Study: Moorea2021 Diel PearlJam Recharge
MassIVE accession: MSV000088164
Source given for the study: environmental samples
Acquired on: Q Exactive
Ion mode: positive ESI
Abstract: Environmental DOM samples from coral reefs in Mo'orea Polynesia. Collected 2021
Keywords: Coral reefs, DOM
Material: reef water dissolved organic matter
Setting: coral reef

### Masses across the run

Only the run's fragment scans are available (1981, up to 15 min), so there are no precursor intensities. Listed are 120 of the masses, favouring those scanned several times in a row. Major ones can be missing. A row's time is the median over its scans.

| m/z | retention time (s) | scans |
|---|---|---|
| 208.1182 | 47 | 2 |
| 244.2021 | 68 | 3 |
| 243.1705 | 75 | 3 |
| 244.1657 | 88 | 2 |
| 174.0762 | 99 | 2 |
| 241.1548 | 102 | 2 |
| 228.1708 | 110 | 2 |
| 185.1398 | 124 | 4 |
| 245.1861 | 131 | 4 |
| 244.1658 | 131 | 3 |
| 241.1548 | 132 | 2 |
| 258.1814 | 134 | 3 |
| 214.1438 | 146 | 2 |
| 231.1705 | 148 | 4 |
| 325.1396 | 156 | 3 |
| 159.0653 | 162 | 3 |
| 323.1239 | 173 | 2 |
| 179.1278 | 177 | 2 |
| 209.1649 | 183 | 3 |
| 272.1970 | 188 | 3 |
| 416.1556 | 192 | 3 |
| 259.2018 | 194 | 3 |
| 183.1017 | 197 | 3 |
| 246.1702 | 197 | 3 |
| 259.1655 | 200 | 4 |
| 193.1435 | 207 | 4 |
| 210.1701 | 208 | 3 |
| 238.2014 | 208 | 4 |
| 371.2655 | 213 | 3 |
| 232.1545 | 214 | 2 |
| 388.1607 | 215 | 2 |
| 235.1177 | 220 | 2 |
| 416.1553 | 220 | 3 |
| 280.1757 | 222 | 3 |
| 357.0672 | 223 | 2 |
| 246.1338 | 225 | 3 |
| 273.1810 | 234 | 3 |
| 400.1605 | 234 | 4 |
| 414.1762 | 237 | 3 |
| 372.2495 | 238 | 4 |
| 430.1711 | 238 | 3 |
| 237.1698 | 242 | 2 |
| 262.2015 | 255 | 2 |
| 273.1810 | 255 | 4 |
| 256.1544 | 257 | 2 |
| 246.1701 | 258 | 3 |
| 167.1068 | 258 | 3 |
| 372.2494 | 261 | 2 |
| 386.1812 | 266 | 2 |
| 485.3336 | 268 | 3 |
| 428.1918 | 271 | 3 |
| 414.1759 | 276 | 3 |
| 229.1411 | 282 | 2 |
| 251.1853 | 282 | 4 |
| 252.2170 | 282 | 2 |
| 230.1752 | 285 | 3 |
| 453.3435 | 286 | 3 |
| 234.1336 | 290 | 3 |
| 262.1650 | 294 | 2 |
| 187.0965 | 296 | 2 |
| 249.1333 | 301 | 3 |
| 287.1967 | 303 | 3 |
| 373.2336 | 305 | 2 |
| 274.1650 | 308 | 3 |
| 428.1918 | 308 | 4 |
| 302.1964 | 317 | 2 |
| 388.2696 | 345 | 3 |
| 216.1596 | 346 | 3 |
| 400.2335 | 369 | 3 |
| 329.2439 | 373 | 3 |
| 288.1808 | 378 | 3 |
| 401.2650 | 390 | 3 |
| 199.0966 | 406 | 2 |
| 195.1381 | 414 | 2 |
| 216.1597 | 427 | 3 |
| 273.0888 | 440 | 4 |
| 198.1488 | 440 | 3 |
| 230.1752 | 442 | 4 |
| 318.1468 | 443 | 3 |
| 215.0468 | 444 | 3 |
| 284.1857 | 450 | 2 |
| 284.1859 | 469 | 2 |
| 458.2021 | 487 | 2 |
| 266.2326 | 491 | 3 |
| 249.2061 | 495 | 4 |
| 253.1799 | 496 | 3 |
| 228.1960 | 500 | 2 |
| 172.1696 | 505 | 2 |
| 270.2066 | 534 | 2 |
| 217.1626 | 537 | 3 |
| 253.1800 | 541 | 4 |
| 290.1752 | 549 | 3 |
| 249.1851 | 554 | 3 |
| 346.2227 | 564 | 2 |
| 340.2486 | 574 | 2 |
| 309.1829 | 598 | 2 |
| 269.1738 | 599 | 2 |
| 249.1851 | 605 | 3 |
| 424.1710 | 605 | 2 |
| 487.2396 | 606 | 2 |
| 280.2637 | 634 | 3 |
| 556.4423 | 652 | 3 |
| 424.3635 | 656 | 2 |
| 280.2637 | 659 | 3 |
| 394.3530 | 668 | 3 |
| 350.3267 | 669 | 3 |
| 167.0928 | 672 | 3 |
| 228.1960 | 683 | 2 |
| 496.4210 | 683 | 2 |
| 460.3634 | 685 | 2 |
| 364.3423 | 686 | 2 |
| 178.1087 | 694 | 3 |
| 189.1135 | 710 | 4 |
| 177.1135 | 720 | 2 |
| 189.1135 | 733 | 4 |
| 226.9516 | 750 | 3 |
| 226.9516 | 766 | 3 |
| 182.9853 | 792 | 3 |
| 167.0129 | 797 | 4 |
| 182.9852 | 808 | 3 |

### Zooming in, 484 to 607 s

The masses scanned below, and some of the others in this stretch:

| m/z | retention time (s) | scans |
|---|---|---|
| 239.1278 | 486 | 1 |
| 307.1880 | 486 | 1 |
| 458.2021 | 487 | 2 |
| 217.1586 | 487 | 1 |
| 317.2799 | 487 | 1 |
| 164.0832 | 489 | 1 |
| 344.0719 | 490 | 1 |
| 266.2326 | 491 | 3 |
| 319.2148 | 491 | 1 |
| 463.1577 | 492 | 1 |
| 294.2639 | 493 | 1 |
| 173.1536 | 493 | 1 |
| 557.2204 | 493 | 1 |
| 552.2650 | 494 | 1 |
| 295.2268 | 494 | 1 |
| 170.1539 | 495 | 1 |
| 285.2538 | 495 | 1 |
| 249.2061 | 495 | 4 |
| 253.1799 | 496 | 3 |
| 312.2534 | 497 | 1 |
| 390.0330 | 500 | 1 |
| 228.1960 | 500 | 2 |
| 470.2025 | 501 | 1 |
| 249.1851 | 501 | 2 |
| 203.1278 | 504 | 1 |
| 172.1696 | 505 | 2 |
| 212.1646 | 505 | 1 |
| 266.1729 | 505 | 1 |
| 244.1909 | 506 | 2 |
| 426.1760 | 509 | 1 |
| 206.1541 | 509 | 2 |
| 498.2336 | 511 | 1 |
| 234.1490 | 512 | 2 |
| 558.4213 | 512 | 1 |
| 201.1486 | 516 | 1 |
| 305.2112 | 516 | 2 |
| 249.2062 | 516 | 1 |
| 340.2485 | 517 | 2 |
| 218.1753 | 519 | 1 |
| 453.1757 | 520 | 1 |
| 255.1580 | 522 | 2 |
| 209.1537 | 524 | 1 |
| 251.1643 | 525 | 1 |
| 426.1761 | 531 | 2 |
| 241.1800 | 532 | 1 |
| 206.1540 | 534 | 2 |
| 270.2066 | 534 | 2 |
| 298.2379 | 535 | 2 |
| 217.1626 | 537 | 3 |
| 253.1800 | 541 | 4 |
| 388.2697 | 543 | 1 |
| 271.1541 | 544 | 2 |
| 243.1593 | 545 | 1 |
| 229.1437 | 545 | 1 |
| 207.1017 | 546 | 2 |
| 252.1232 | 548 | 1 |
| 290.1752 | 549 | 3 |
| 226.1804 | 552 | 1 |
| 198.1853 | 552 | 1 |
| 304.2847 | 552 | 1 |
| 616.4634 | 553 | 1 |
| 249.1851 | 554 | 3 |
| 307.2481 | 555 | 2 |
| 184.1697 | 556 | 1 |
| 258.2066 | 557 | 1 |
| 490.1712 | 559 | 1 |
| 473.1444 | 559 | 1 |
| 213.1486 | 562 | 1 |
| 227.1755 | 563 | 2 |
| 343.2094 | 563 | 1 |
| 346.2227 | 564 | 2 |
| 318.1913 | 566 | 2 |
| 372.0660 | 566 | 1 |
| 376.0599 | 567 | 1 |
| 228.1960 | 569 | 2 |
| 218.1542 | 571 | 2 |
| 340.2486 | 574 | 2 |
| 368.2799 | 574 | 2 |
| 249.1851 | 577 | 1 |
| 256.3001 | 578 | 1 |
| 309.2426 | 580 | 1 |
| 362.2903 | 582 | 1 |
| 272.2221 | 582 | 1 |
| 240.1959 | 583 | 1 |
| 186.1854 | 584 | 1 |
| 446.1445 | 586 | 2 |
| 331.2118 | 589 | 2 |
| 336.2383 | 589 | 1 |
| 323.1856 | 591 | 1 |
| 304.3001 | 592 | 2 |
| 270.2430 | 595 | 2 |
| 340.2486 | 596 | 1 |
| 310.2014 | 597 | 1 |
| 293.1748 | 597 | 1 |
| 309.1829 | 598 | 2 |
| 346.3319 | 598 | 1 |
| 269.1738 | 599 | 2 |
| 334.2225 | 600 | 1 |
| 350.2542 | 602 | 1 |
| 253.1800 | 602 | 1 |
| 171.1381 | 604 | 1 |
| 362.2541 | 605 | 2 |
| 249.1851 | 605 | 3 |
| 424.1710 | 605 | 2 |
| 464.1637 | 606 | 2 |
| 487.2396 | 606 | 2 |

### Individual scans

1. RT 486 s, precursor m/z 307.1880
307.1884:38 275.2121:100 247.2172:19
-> Best ion formula, uncertain: C16H28NaO4+.

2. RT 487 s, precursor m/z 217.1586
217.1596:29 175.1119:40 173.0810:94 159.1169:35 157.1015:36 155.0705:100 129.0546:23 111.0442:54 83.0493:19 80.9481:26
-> Composition C15H21O+; not identified further. Much of the strong signal is not assigned to this ion.

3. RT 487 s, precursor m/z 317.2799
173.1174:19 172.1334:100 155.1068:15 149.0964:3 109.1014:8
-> Best ion formula, uncertain: C17H37N2O3+. Another ion of the same compound would help confirm this. Confidence 0.83.
Peak assignments: 109.1014 C8H13+ | 155.1068 C9H15O2+ | 172.1334 C9H18NO2+ | 173.1174 C9H17O3+

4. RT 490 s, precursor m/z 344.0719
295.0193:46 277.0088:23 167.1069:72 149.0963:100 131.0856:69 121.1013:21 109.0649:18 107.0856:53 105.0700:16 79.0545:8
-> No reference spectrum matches. Ranked ion formulas (unconfirmed): C15H19ClNO4S+, score 0.16. By mass alone: 131.0856 C10H11+, 121.1013 C9H13+, 109.0649 C7H9O+, 107.0856 C8H11+, 105.0700 C8H9+, 79.0545 C6H7+.

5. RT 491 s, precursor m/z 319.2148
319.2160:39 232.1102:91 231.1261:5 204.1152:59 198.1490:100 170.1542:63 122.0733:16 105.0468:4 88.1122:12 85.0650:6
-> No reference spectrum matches. Ranked ion formulas (unconfirmed): C16H32ClN2O2+, score 0.11. By mass alone: 170.1542 C10H20NO+, 88.1122 C5H14N+, 85.0650 C5H9O+.

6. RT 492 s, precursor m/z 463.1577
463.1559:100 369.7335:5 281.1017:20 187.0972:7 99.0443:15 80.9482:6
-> Ion C21H28NaO10+, likely [M+Na]+ of C21H28O10; structure open. Another ion of the same compound would help confirm this. Confidence 0.90.
Peak assignments: 99.0443 C5H7O2+ | 187.0972 C9H15O4+ | 281.1017 C14H17O6+ | 463.1559 precursor

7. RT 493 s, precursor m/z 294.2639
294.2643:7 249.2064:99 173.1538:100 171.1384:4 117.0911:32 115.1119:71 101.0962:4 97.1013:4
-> Ion C15H36NO4+, likely [M+NH4]+ of C15H32O4; structure open. Confidence 0.89.
Peak assignments: 97.1013 C7H13+ | 115.1119 C7H15O+ | 117.0911 C6H13O2+ | 249.2064 C13H29O4+ loss of C2H7N | 294.2643 precursor
Structure candidates for C15H32O4 [M+NH4]+, most likely first: 0.11 1-[2-[2-(2-ethoxypropoxy)propoxy]propoxy]butane, CCCCOCC(C)OCC(C)OCC(C)OCC | 0.89 none of these

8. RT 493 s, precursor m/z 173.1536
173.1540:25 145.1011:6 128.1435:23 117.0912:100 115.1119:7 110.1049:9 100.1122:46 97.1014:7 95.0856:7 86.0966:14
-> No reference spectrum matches. No confident formula. Precursor loses C4H8 to 117.0912. By mass alone: 128.1435 C8H18N+, 117.0912 C6H13O2+, 115.1119 C7H15O+, 100.1122 C6H14N+, 97.1014 C7H13+.

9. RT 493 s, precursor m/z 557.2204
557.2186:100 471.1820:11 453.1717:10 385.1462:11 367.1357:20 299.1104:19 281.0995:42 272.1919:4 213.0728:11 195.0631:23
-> Likely CC(O)CC(=O)OC(C)CC(=O)OC(C)CC(=O)OC(C)CC(=O)OC(C)CC(=O)OC(C)CC(=O)O (C24H38O13, [M+Na]+). Confidence 0.79.
Peak assignments: 195.0631 C8H12NaO4+ | 213.0728 C8H14NaO5+ | 281.0995 C12H18NaO6+ | 299.1104 C12H20NaO7+ | 367.1357 C16H24NaO8+ | 385.1462 C16H26NaO9+ | 557.2186 precursor
Structure candidates for C24H38O13 [M+Na]+, most likely first: 0.79 CC(O)CC(=O)OC(C)CC(=O)OC(C)CC(=O)OC(C)CC(=O)OC(C)CC(=O)OC(C)CC(=O)O | 0.21 none of these

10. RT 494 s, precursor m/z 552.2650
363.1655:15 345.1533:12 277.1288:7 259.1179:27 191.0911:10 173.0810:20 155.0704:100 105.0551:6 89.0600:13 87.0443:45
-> Comes out with scan 9, and together they fit one molecule, C24H38O13, as [M+Na]+ there and [M+NH4]+ here. Likely CC(O)CC(=O)OC(C)CC(=O)OC(C)CC(=O)OC(C)CC(=O)OC(C)CC(=O)OC(C)CC(=O)O (C24H38O13, [M+NH4]+). Confidence 0.76. Class: Carboxylic acids and derivatives.
Peak assignments: 87.0443 C4H7O2+ | 89.0600 C4H9O2+ | 105.0551 C4H9O3+ | 155.0704 C8H11O3+ | 173.0810 C8H13O4+ | 191.0911 C8H15O5+ | 259.1179 C12H19O6+ | 277.1288 C12H21O7+ | 363.1655 C16H27O9+
Structure candidates for C24H38O13 [M+NH4]+, most likely first: 0.76 CC(O)CC(=O)OC(C)CC(=O)OC(C)CC(=O)OC(C)CC(=O)OC(C)CC(=O)OC(C)CC(=O)O | 0.24 none of these

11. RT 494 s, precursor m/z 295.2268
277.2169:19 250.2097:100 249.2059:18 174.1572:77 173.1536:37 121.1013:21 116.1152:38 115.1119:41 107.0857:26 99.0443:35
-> Composition C18H31O3+; not identified further. Confidence 0.93.
Peak assignments: 99.0443 C5H7O2+ | 107.0857 C8H11+ | 115.1119 C7H15O+ | 121.1013 C9H13+ | 173.1536 C10H21O2+ | 277.2169 C18H29O2+ loss of H2O

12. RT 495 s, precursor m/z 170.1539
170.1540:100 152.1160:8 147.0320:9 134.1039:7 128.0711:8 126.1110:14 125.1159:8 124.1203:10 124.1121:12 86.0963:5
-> Best ion formula, uncertain: C10H20NO+.

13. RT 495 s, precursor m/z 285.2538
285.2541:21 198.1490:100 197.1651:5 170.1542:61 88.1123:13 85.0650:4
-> [M+H]+ of C16H32N2O2; best candidate, uncertain: N,N'-dipentylhexanediamide, CCCCCNC(=O)CCCCC(=O)NCCCCC. Confidence 0.59. Class: Fatty Acyls.
Peak assignments: 85.0650 C5H9O+ | 88.1123 C5H14N+ | 170.1542 C10H20NO+ | 197.1651 C11H21N2O+ loss of C5H12O | 198.1490 C11H20NO2+ loss of C5H13N | 285.2541 precursor
Structure candidates for C16H32N2O2 [M+H]+, most likely first: 0.59 N,N'-dipentylhexanediamide, CCCCCNC(=O)CCCCC(=O)NCCCCC | 0.06 N,N'-bis(3-methylbutyl)hexanediamide, CC(C)CCNC(=O)CCCCC(=O)NCCC(C)C | 0.35 none of these

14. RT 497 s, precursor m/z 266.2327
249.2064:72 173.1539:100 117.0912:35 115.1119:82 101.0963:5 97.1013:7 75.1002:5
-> Likely Tri(propylene glycol) butyl ether, CCCCOCC(C)OCC(C)OCC(C)O (C13H28O4, [M+NH4]+). Confidence 0.71. Class: Organooxygen compounds.
Peak assignments: 97.1013 C7H13+ | 101.0963 C6H13O+ | 115.1119 C7H15O+ (*C(C)COCCCC) | 117.0912 C6H13O2+ (*CC(C)OCC(C)O) | 173.1539 C10H21O2+ (*C(C)COC(C)COCCCC) | 249.2064 C13H29O4+ loss of NH3
Structure candidates for C13H28O4 [M+NH4]+, most likely first: 0.71 Tri(propylene glycol) butyl ether, CCCCOCC(C)OCC(C)OCC(C)O | 0.08 3-[3-(3-butoxypropoxy)propoxy]propan-1-ol, CCCCOCCCOCCCOCCCO | 0.21 none of these

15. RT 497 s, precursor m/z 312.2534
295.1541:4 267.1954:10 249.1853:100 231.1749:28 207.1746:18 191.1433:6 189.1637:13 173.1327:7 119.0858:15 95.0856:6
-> Ion C18H34NO3+, likely [M+NH4]+ of C18H30O3; structure open. Confidence 0.85.
Peak assignments: 95.0856 C7H11+ | 119.0858 C9H11+ | 207.1746 C14H23O+ | 231.1749 C16H23O+ | 249.1853 C16H25O2+ | 267.1954 C16H27O3+ loss of C2H7N

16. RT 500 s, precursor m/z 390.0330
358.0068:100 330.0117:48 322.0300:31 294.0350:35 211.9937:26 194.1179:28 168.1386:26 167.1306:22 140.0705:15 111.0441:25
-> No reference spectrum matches. Ranked ion formulas (unconfirmed): C16H18Cl2NO4S+, score 0.27. Precursor loses CH4O to 358.0068, C2H4O2 to 330.0117. By mass alone: 168.1386 C10H18NO+, 140.0705 C7H10NO2+, 111.0441 C6H7O2+.

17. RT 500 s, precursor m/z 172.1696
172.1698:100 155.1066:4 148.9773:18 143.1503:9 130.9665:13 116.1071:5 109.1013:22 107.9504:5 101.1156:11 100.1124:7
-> Ion C10H22NO+, likely [M+H]+ of C10H21NO; structure open.

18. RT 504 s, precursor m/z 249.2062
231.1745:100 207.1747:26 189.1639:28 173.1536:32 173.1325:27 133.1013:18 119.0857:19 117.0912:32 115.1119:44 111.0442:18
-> Elutes with scan 14, and together they fit one molecule, C13H28O4, as [M+NH4]+ there and [M+H]+ here. That would make the ion C13H29O4+.

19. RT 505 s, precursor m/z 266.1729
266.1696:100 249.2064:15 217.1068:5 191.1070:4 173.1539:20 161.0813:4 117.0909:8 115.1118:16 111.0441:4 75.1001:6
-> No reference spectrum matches. No confident formula. By mass alone: 173.1539 C10H21O2+, 161.0813 C7H13O4+, 117.0909 C6H13O2+, 115.1118 C7H15O+.

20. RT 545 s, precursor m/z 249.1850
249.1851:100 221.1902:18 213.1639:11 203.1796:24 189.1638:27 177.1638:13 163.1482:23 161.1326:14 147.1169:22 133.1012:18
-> Composition C16H25O2+; not identified further. Confidence 1.00.
Peak assignments: 133.1012 C10H13+ | 147.1169 C11H15+ | 161.1326 C12H17+ loss of C4H8O2 | 163.1482 C12H19+ loss of C4H6O2 | 177.1638 C13H21+ loss of C3H4O2 | 189.1638 C14H21+ loss of C2H4O2 | 203.1796 C15H23+ loss of CH2O2 | 213.1639 C16H21+ loss of 2 H2O | 221.1902 C15H25O+ loss of CO | 249.1851 precursor

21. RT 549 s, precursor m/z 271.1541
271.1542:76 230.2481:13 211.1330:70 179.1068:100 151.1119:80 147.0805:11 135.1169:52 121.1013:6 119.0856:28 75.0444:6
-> Composition C14H23O5+; not identified further. Confidence 1.00.
Peak assignments: 75.0444 C3H7O2+ | 119.0856 C9H11+ | 121.1013 C9H13+ | 135.1169 C10H15+ | 147.0805 C10H11O+ | 151.1119 C10H15O+ | 179.1068 C11H15O2+ loss of C3H8O3 | 211.1330 C12H19O3+ loss of C2H4O2 | 271.1542 precursor

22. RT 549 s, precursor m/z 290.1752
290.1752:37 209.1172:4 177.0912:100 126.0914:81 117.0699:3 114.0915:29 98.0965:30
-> Composition C17H24NO3+; not identified further. Confidence 0.99.
Peak assignments: 98.0965 C6H12N+ | 114.0915 C6H12NO+ | 126.0914 C7H12NO+ | 177.0912 C11H13O2+ | 290.1752 precursor

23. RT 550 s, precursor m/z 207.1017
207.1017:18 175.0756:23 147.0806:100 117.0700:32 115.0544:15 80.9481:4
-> Composition C12H15O3+; not identified further. Confidence 1.00.
Peak assignments: 115.0544 C9H7+ loss of C3H8O3 | 117.0700 C9H9+ loss of C3H6O3 | 147.0806 C10H11O+ loss of C2H4O2 | 175.0756 C11H11O2+ loss of CH4O | 207.1017 precursor

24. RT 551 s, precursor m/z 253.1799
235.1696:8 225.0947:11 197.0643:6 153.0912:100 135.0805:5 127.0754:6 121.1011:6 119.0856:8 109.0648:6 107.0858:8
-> Composition C15H25O3+; not identified further. Confidence 1.00.
Peak assignments: 107.0858 C8H11+ | 109.0648 C7H9O+ | 119.0856 C9H11+ | 121.1011 C9H13+ | 127.0754 C7H11O2+ | 135.0805 C9H11O+ | 153.0912 C9H13O2+ | 235.1696 C15H23O2+ loss of H2O

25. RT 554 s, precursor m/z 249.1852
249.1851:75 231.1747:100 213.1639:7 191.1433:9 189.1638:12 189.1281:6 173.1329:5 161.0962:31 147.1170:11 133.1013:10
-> Ion C16H25O2+, likely [M+H]+ of C16H24O2; structure open. Confidence 0.82.
Peak assignments: 133.1013 C10H13+ | 147.1170 C11H15+ | 161.0962 C11H13O+ loss of C5H12O | 173.1329 C13H17+ loss of C3H8O2 | 189.1281 C13H17O+ loss of C3H8O | 189.1638 C14H21+ loss of C2H4O2 | 191.1433 C13H19O+ loss of C3H6O | 213.1639 C16H21+ loss of 2 H2O | 231.1747 C16H23O+ loss of H2O | 249.1851 precursor

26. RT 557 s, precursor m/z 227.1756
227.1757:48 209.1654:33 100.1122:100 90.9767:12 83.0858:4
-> Composition C12H23N2O2+; not identified further. Confidence 1.00.
Peak assignments: 83.0858 C6H11+ | 100.1122 C6H14N+ | 209.1654 C12H21N2O+ loss of H2O | 227.1757 precursor

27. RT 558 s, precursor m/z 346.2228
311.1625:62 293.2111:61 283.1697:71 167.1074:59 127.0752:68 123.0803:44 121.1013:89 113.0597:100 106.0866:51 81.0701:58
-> Composition C17H32NO6+; not identified further. Another ion of the same compound would help confirm this. Confidence 0.93.
Peak assignments: 81.0701 C6H9+ | 106.0866 C4H12NO2+ | 113.0597 C6H9O2+ | 121.1013 C9H13+ | 123.0803 C8H11O+ | 127.0752 C7H11O2+ | 167.1074 C10H15O2+

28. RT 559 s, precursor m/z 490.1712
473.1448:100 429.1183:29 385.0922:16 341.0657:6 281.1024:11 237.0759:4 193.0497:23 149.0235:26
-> Ion C24H28NO10+, likely [M+NH4]+ of C24H24O10; structure open. Confidence 0.99. Class: Carboxylic acids and derivatives.
Peak assignments: 149.0235 C8H5O3+ | 193.0497 C10H9O4+ | 237.0759 C12H13O5+ | 281.1024 C14H17O6+ | 341.0657 C18H13O7+ | 385.0922 C20H17O8+ | 429.1183 C22H21O9+ loss of C2H7NO | 473.1448 C24H25O10+ loss of NH3
Structure candidates for C24H24O10 [M+NH4]+, most likely first: 0.22 O=C1OCCOCCOC(=O)c2ccc(cc2)C(=O)OCCOCCOC(=O)c2ccc1cc2 | 0.13 O=C1OCCOCCOC(=O)c2cccc(c2)C(=O)OCCOCCOC(=O)c2cccc1c2 | 0.05 O=C1OCCOCCOC(=O)c2ccccc2C(=O)OCCOCCOC(=O)c2ccccc21 | 0.60 none of these

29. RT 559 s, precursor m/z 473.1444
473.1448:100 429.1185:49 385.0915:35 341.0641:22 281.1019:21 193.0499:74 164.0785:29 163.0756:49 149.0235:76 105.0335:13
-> Appears at about the same time as scan 28, and the two masses fit one molecule, C24H24O10, as [M+NH4]+ there and [M+H]+ here. [M+H]+ of C24H24O10; a weak lead is O=C1OCCOCCOC(=O)c2ccc(cc2)C(=O)OCCOCCOC(=O)c2ccc1cc2 or something close to it. Confidence 0.51. Class: Carboxylic acids and derivatives.
Peak assignments: 105.0335 C7H5O+ | 149.0235 C8H5O3+ | 163.0756 C10H11O2+ | 193.0499 C10H9O4+ | 281.1019 C14H17O6+ | 385.0915 C20H17O8+ loss of C4H8O2 | 429.1185 C22H21O9+ loss of C2H4O | 473.1448 precursor
Structure candidates for C24H24O10 [M+H]+, most likely first: 0.26 O=C1OCCOCCOC(=O)c2ccc(cc2)C(=O)OCCOCCOC(=O)c2ccc1cc2 | 0.06 O=C1OCCOCCOC(=O)c2ccccc2C(=O)OCCOCCOC(=O)c2ccccc21 | 0.68 none of these

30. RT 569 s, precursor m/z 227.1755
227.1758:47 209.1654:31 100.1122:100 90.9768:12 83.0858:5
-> Composition C12H23N2O2+; not identified further. Confidence 1.00.
Peak assignments: 83.0858 C6H11+ | 100.1122 C6H14N+ | 209.1654 C12H21N2O+ loss of H2O | 227.1758 precursor

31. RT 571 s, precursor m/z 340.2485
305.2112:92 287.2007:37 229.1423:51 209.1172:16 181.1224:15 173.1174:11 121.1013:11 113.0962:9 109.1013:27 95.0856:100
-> Ion C19H34NO4+, likely [M+NH4]+ of C19H30O4; structure open. Confidence 0.99.
Peak assignments: 95.0856 C7H11+ | 109.1013 C8H13+ | 113.0962 C7H13O+ | 121.1013 C9H13+ | 173.1174 C9H17O3+ | 181.1224 C11H17O2+ | 209.1172 C12H17O3+ | 287.2007 C19H27O2+ loss of 2 H2O + NH3 | 305.2112 C19H29O3+ loss of H2O + NH3

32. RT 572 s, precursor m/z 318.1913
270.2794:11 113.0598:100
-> Best ion formula, uncertain: C15H28NO6+. Confidence 0.65.
Peak assignments: 113.0598 C6H9O2+

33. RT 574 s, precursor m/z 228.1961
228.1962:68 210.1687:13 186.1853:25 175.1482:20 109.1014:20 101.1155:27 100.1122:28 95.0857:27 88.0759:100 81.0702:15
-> Ion C13H26NO2+, likely [M+H]+ of C13H25NO2; structure open. Confidence 0.93.
Peak assignments: 81.0702 C6H9+ | 88.0759 C4H10NO+ | 95.0857 C7H11+ | 100.1122 C6H14N+ | 109.1014 C8H13+ | 175.1482 C13H19+ loss of 2 H2O + NH3 | 186.1853 C11H24NO+ loss of C2H2O | 228.1962 precursor

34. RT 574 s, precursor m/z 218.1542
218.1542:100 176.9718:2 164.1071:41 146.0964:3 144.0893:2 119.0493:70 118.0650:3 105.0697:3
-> Ion C14H20NO+, likely [M+H]+ of C14H19NO; structure open. Confidence 0.97. Class: Benzene and substituted derivatives.
Peak assignments: 118.0650 C8H8N+ | 119.0493 C8H7O+ loss of C6H13N | 146.0964 C10H12N+ loss of C4H8O | 164.1071 C10H14NO+ loss of C4H6 | 218.1542 precursor

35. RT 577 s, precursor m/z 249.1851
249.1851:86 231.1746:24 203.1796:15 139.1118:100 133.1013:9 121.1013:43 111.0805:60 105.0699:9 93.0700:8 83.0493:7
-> Composition C16H25O2+; not identified further. Confidence 1.00.
Peak assignments: 83.0493 C5H7O+ | 93.0700 C7H9+ | 105.0699 C8H9+ | 111.0805 C7H11O+ | 121.1013 C9H13+ | 133.1013 C10H13+ | 139.1118 C9H15O+ | 203.1796 C15H23+ loss of CH2O2 | 231.1746 C16H23O+ loss of H2O | 249.1851 precursor

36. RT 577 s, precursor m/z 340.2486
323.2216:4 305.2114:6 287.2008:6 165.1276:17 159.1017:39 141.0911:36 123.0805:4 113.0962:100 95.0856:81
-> Composition C19H34NO4+; not identified further. Confidence 1.00.
Peak assignments: 95.0856 C7H11+ | 113.0962 C7H13O+ | 141.0911 C8H13O2+ | 159.1017 C8H15O3+ | 165.1276 C11H17O+ | 287.2008 C19H27O2+ loss of 2 H2O + NH3 | 305.2114 C19H29O3+ loss of H2O + NH3

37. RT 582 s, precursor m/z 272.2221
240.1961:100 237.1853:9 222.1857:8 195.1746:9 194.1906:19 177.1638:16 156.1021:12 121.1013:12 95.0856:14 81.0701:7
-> Composition C15H30NO3+; not identified further. Confidence 1.00.
Peak assignments: 81.0701 C6H9+ | 95.0856 C7H11+ | 121.1013 C9H13+ | 156.1021 C8H14NO2+ | 177.1638 C13H21+ | 194.1906 C13H24N+ loss of C2H6O3 | 195.1746 C13H23O+ loss of C2H7NO2 | 222.1857 C14H24NO+ | 237.1853 C15H25O2+ loss of H2O + NH3 | 240.1961 C14H26NO2+ loss of CH4O

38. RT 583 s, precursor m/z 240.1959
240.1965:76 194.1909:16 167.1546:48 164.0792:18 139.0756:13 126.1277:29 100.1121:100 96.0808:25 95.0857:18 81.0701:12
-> Best ion formula, uncertain: C14H26NO2+. Confidence 0.88.
Peak assignments: 81.0701 C6H9+ | 95.0857 C7H11+ | 96.0808 C6H10N+ | 100.1121 C6H14N+ | 126.1277 C8H16N+ | 139.0756 C8H11O2+ | 194.1909 C13H24N+ loss of CH2O2 | 240.1965 precursor

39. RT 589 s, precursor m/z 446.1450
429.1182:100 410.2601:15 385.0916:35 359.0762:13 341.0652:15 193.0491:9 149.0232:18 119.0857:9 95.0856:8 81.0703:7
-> Ion C22H24NO9+, likely [M+NH4]+ of C22H20O9; structure open. Confidence 0.95. Class: Carboxylic acids and derivatives.
Peak assignments: 81.0703 C6H9+ | 95.0856 C7H11+ | 119.0857 C9H11+ | 149.0232 C8H5O3+ | 193.0491 C10H9O4+ | 341.0652 C18H13O7+ | 359.0762 C18H15O8+ loss of C4H9NO | 385.0916 C20H17O8+ loss of C2H7NO | 429.1182 C22H21O9+ loss of NH3
Structure candidates for C22H20O9 [M+NH4]+, most likely first: 0.26 O=C1OCCOCCOC(=O)c2ccc(cc2)C(=O)OCCOC(=O)c2ccc1cc2 | 0.12 O=C1OCCOCCOC(=O)c2cccc(c2)C(=O)OCCOC(=O)c2cccc1c2 | 0.09 O=C1OCCOCCOC(=O)c2ccccc2C(=O)OCCOC(=O)c2ccccc21 | 0.53 none of these

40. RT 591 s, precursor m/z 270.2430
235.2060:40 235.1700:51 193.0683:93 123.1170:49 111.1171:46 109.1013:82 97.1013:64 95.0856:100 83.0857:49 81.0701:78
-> Composition C16H32NO2+; not identified further. Confidence 0.99.
Peak assignments: 81.0701 C6H9+ | 83.0857 C6H11+ | 95.0856 C7H11+ | 97.1013 C7H13+ | 109.1013 C8H13+ | 111.1171 C8H15+ | 123.1170 C9H15+ | 235.2060 C16H27O+ loss of H2O + NH3

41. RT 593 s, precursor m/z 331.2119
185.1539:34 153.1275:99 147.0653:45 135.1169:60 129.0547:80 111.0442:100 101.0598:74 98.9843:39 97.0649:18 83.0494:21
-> Composition C17H31O6+; not identified further. Confidence 1.00. Class: Fatty Acyls.
Peak assignments: 83.0494 C5H7O+ | 97.0649 C6H9O+ | 101.0598 C5H9O2+ | 111.0442 C6H7O2+ | 129.0547 C6H9O3+ | 135.1169 C10H15+ | 147.0653 C6H11O4+ | 153.1275 C10H17O+ | 185.1539 C11H21O2+

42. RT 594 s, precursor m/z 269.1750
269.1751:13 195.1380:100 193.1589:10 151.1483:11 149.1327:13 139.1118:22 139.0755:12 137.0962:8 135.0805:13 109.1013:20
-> Ion C15H25O4+, likely [M+H]+ of C15H24O4; structure open. Confidence 0.90.
Peak assignments: 109.1013 C8H13+ | 135.0805 C9H11O+ | 137.0962 C9H13O+ | 139.0755 C8H11O2+ | 139.1118 C9H15O+ | 149.1327 C11H17+ | 151.1483 C11H19+ | 193.1589 C13H21O+ loss of C2H4O3 | 195.1380 C12H19O2+ loss of C3H6O2 | 269.1751 precursor

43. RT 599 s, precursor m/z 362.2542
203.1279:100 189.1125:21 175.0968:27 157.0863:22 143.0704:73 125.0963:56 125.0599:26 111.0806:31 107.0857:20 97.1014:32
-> Composition C18H36NO6+; not identified further. Confidence 0.99.
Peak assignments: 97.1014 C7H13+ | 107.0857 C8H11+ | 111.0806 C7H11O+ | 125.0599 C7H9O2+ | 125.0963 C8H13O+ | 143.0704 C7H11O3+ | 157.0863 C8H13O3+ | 175.0968 C8H15O4+ | 189.1125 C9H17O4+ | 203.1279 C10H19O4+

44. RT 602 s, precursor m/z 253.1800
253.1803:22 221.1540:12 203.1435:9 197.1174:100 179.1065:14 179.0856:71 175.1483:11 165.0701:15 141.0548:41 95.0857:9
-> Ion C15H25O3+, likely [M+H]+ of C15H24O3; structure open. Confidence 0.94.
Peak assignments: 95.0857 C7H11+ | 141.0548 C7H9O3+ | 175.1483 C13H19+ loss of C2H6O3 | 179.1065 C11H15O2+ loss of C4H10O | 197.1174 C11H17O3+ loss of C4H8 | 203.1435 C14H19O+ | 221.1540 C14H21O2+ loss of CH4O | 253.1803 precursor

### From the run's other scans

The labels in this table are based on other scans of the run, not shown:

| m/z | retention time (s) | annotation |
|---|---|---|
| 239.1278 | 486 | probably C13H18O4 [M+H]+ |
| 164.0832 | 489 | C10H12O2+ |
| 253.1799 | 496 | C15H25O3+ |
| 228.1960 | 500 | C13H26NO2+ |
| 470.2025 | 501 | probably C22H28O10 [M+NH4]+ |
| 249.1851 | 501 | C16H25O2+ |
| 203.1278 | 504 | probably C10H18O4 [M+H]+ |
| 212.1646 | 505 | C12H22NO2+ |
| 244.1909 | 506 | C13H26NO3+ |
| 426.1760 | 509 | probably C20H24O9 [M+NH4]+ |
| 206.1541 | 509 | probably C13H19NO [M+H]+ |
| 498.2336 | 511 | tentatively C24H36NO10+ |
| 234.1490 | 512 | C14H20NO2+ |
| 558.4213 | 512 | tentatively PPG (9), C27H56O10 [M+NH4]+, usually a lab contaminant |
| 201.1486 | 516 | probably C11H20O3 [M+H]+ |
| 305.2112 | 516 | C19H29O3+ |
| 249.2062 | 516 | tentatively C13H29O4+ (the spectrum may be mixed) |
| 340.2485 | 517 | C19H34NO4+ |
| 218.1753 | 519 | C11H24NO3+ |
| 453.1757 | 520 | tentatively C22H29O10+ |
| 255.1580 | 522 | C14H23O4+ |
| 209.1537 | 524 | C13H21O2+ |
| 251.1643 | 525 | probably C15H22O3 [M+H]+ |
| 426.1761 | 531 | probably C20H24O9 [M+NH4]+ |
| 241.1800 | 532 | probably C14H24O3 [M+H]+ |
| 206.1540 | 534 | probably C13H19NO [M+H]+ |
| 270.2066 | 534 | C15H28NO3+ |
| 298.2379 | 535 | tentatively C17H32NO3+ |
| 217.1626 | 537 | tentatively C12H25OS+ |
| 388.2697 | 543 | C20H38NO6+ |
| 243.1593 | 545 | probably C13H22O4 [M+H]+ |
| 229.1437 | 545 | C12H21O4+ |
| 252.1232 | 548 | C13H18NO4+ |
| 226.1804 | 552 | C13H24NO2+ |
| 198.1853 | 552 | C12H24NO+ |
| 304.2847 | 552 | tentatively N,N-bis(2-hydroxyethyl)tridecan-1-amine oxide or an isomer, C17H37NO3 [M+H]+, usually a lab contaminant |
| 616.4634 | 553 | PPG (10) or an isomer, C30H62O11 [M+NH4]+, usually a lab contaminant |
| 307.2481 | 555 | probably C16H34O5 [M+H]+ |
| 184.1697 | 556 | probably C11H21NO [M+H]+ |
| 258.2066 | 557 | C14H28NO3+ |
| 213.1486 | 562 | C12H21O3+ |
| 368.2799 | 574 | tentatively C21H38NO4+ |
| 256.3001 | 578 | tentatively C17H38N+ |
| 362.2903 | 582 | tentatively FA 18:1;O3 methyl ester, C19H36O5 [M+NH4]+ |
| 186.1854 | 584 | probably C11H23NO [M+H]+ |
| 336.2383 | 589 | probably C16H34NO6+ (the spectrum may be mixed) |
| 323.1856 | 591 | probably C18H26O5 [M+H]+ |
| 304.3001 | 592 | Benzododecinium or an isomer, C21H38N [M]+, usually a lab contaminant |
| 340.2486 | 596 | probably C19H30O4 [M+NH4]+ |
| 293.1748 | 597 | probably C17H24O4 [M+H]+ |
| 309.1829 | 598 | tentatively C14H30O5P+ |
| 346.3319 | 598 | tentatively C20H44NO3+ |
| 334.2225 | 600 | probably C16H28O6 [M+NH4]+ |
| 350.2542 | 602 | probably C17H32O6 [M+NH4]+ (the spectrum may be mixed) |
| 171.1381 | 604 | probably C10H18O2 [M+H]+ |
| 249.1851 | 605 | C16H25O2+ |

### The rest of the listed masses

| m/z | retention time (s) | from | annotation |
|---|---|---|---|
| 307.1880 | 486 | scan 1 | tentatively C16H28NaO4+ |
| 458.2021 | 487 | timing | probably [M+NH4]+ of the molecule that gives 463.1577 (C21H28O10) |
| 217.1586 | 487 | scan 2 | probably C15H21O+ (the spectrum may be mixed) |
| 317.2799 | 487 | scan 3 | tentatively C17H37N2O3+ |
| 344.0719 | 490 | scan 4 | unassigned |
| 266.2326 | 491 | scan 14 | likely Tri(propylene glycol) butyl ether, C13H28O4 [M+NH4]+, usually a lab contaminant |
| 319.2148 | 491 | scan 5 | unassigned |
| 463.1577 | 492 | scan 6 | probably C21H28O10 [M+Na]+ |
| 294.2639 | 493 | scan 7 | probably C15H32O4 [M+NH4]+ |
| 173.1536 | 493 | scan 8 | unassigned |
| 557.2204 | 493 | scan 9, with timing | probably [M+Na]+ of the molecule that gives 552.2650 (C24H38O13), usually a lab contaminant |
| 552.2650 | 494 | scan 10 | likely CC(O)CC(=O)OC(C)CC(=O)OC(C)CC(=O)OC(C)CC(=O)OC(C)CC(=O)OC(C)CC(=O)O, C24H38O13 [M+NH4]+, usually a lab contaminant |
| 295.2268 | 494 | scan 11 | C18H31O3+ |
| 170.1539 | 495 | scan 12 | tentatively C10H20NO+ |
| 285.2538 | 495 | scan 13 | tentatively N,N'-dipentylhexanediamide, C16H32N2O2 [M+H]+, usually a lab contaminant |
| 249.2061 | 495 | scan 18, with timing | probably [M+H]+ of the molecule that gives 266.2326 (likely Tri(propylene glycol) butyl ether), usually a lab contaminant |
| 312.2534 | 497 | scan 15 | probably C18H30O3 [M+NH4]+ |
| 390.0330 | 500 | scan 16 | unassigned |
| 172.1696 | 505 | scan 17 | probably C10H21NO [M+H]+ |
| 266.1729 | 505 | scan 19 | unassigned |
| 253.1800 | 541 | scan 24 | C15H25O3+ |
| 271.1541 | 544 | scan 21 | C14H23O5+ |
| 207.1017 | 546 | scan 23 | C12H15O3+ |
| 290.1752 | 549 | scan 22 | C17H24NO3+ |
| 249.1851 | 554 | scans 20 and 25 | probably C16H24O2 [M+H]+ |
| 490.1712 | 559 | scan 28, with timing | probably [M+NH4]+ of the molecule that gives 473.1444 (C24H24O10), usually a lab contaminant |
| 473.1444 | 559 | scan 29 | tentatively O=C1OCCOCCOC(=O)c2ccc(cc2)C(=O)OCCOCCOC(=O)c2ccc1cc2 or an isomer, C24H24O10 [M+H]+, usually a lab contaminant |
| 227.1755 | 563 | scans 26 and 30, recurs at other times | C12H23N2O2+ (perhaps background, or a peak's tail) |
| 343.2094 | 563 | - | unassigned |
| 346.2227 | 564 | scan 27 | probably C17H32NO6+ |
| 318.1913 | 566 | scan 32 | tentatively C15H28NO6+ |
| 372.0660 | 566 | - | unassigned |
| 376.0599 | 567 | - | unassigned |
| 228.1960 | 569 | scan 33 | probably C13H25NO2 [M+H]+ |
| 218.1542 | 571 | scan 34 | probably C14H19NO [M+H]+ |
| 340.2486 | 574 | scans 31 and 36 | probably C19H30O4 [M+NH4]+ |
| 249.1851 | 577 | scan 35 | C16H25O2+ |
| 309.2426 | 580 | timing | probably [M+H-2H2O]+ of the molecule that gives 362.2903 (tentatively FA 18:1;O3 methyl ester) |
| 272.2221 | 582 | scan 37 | C15H30NO3+ |
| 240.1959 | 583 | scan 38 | tentatively C14H26NO2+ |
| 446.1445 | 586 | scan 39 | probably C22H20O9 [M+NH4]+ |
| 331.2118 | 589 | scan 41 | C17H31O6+ |
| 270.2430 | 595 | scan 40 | C16H32NO2+ |
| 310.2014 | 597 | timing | probably [M+NH4]+ of the molecule that gives 293.1748 (C17H24O4) |
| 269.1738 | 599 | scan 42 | probably C15H24O4 [M+H]+ |
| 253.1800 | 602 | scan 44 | probably C15H24O3 [M+H]+ |
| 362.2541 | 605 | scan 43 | C18H36NO6+ |
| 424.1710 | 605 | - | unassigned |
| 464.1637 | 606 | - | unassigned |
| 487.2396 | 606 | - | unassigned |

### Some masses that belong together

- At 491 s, 2 masses probably come from one molecule, likely Tri(propylene glycol) butyl ether (C13H28O4), usually a lab contaminant: 266.2326 [M+NH4]+ and 249.2061 [M+H]+.
- At 492 s, 2 masses probably come from one molecule, C21H28O10: 463.1577 [M+Na]+ and 458.2021 [M+NH4]+.
- At 494 s, 2 masses probably come from one molecule, likely CC(O)CC(=O)OC(C)CC(=O)OC(C)CC(=O)OC(C)CC(=O)OC(C)CC(=O)OC(C)CC(=O)O (C24H38O13), usually a lab contaminant: 552.2650 [M+NH4]+ and 557.2204 [M+Na]+.
- At 559 s, 2 masses probably come from one molecule, tentatively O=C1OCCOCCOC(=O)c2ccc(cc2)C(=O)OCCOCCOC(=O)c2ccc1cc2 or an isomer (C24H24O10), usually a lab contaminant: 473.1444 [M+H]+ and 490.1712 [M+NH4]+.
- At 582 s, 2 masses probably come from one molecule, tentatively FA 18:1;O3 methyl ester (C19H36O5): 362.2903 [M+NH4]+ and 309.2426 [M+H-2H2O]+.
- At 597 s, 2 masses probably come from one molecule, C17H24O4: 293.1748 [M+H]+ and 310.2014 [M+NH4]+.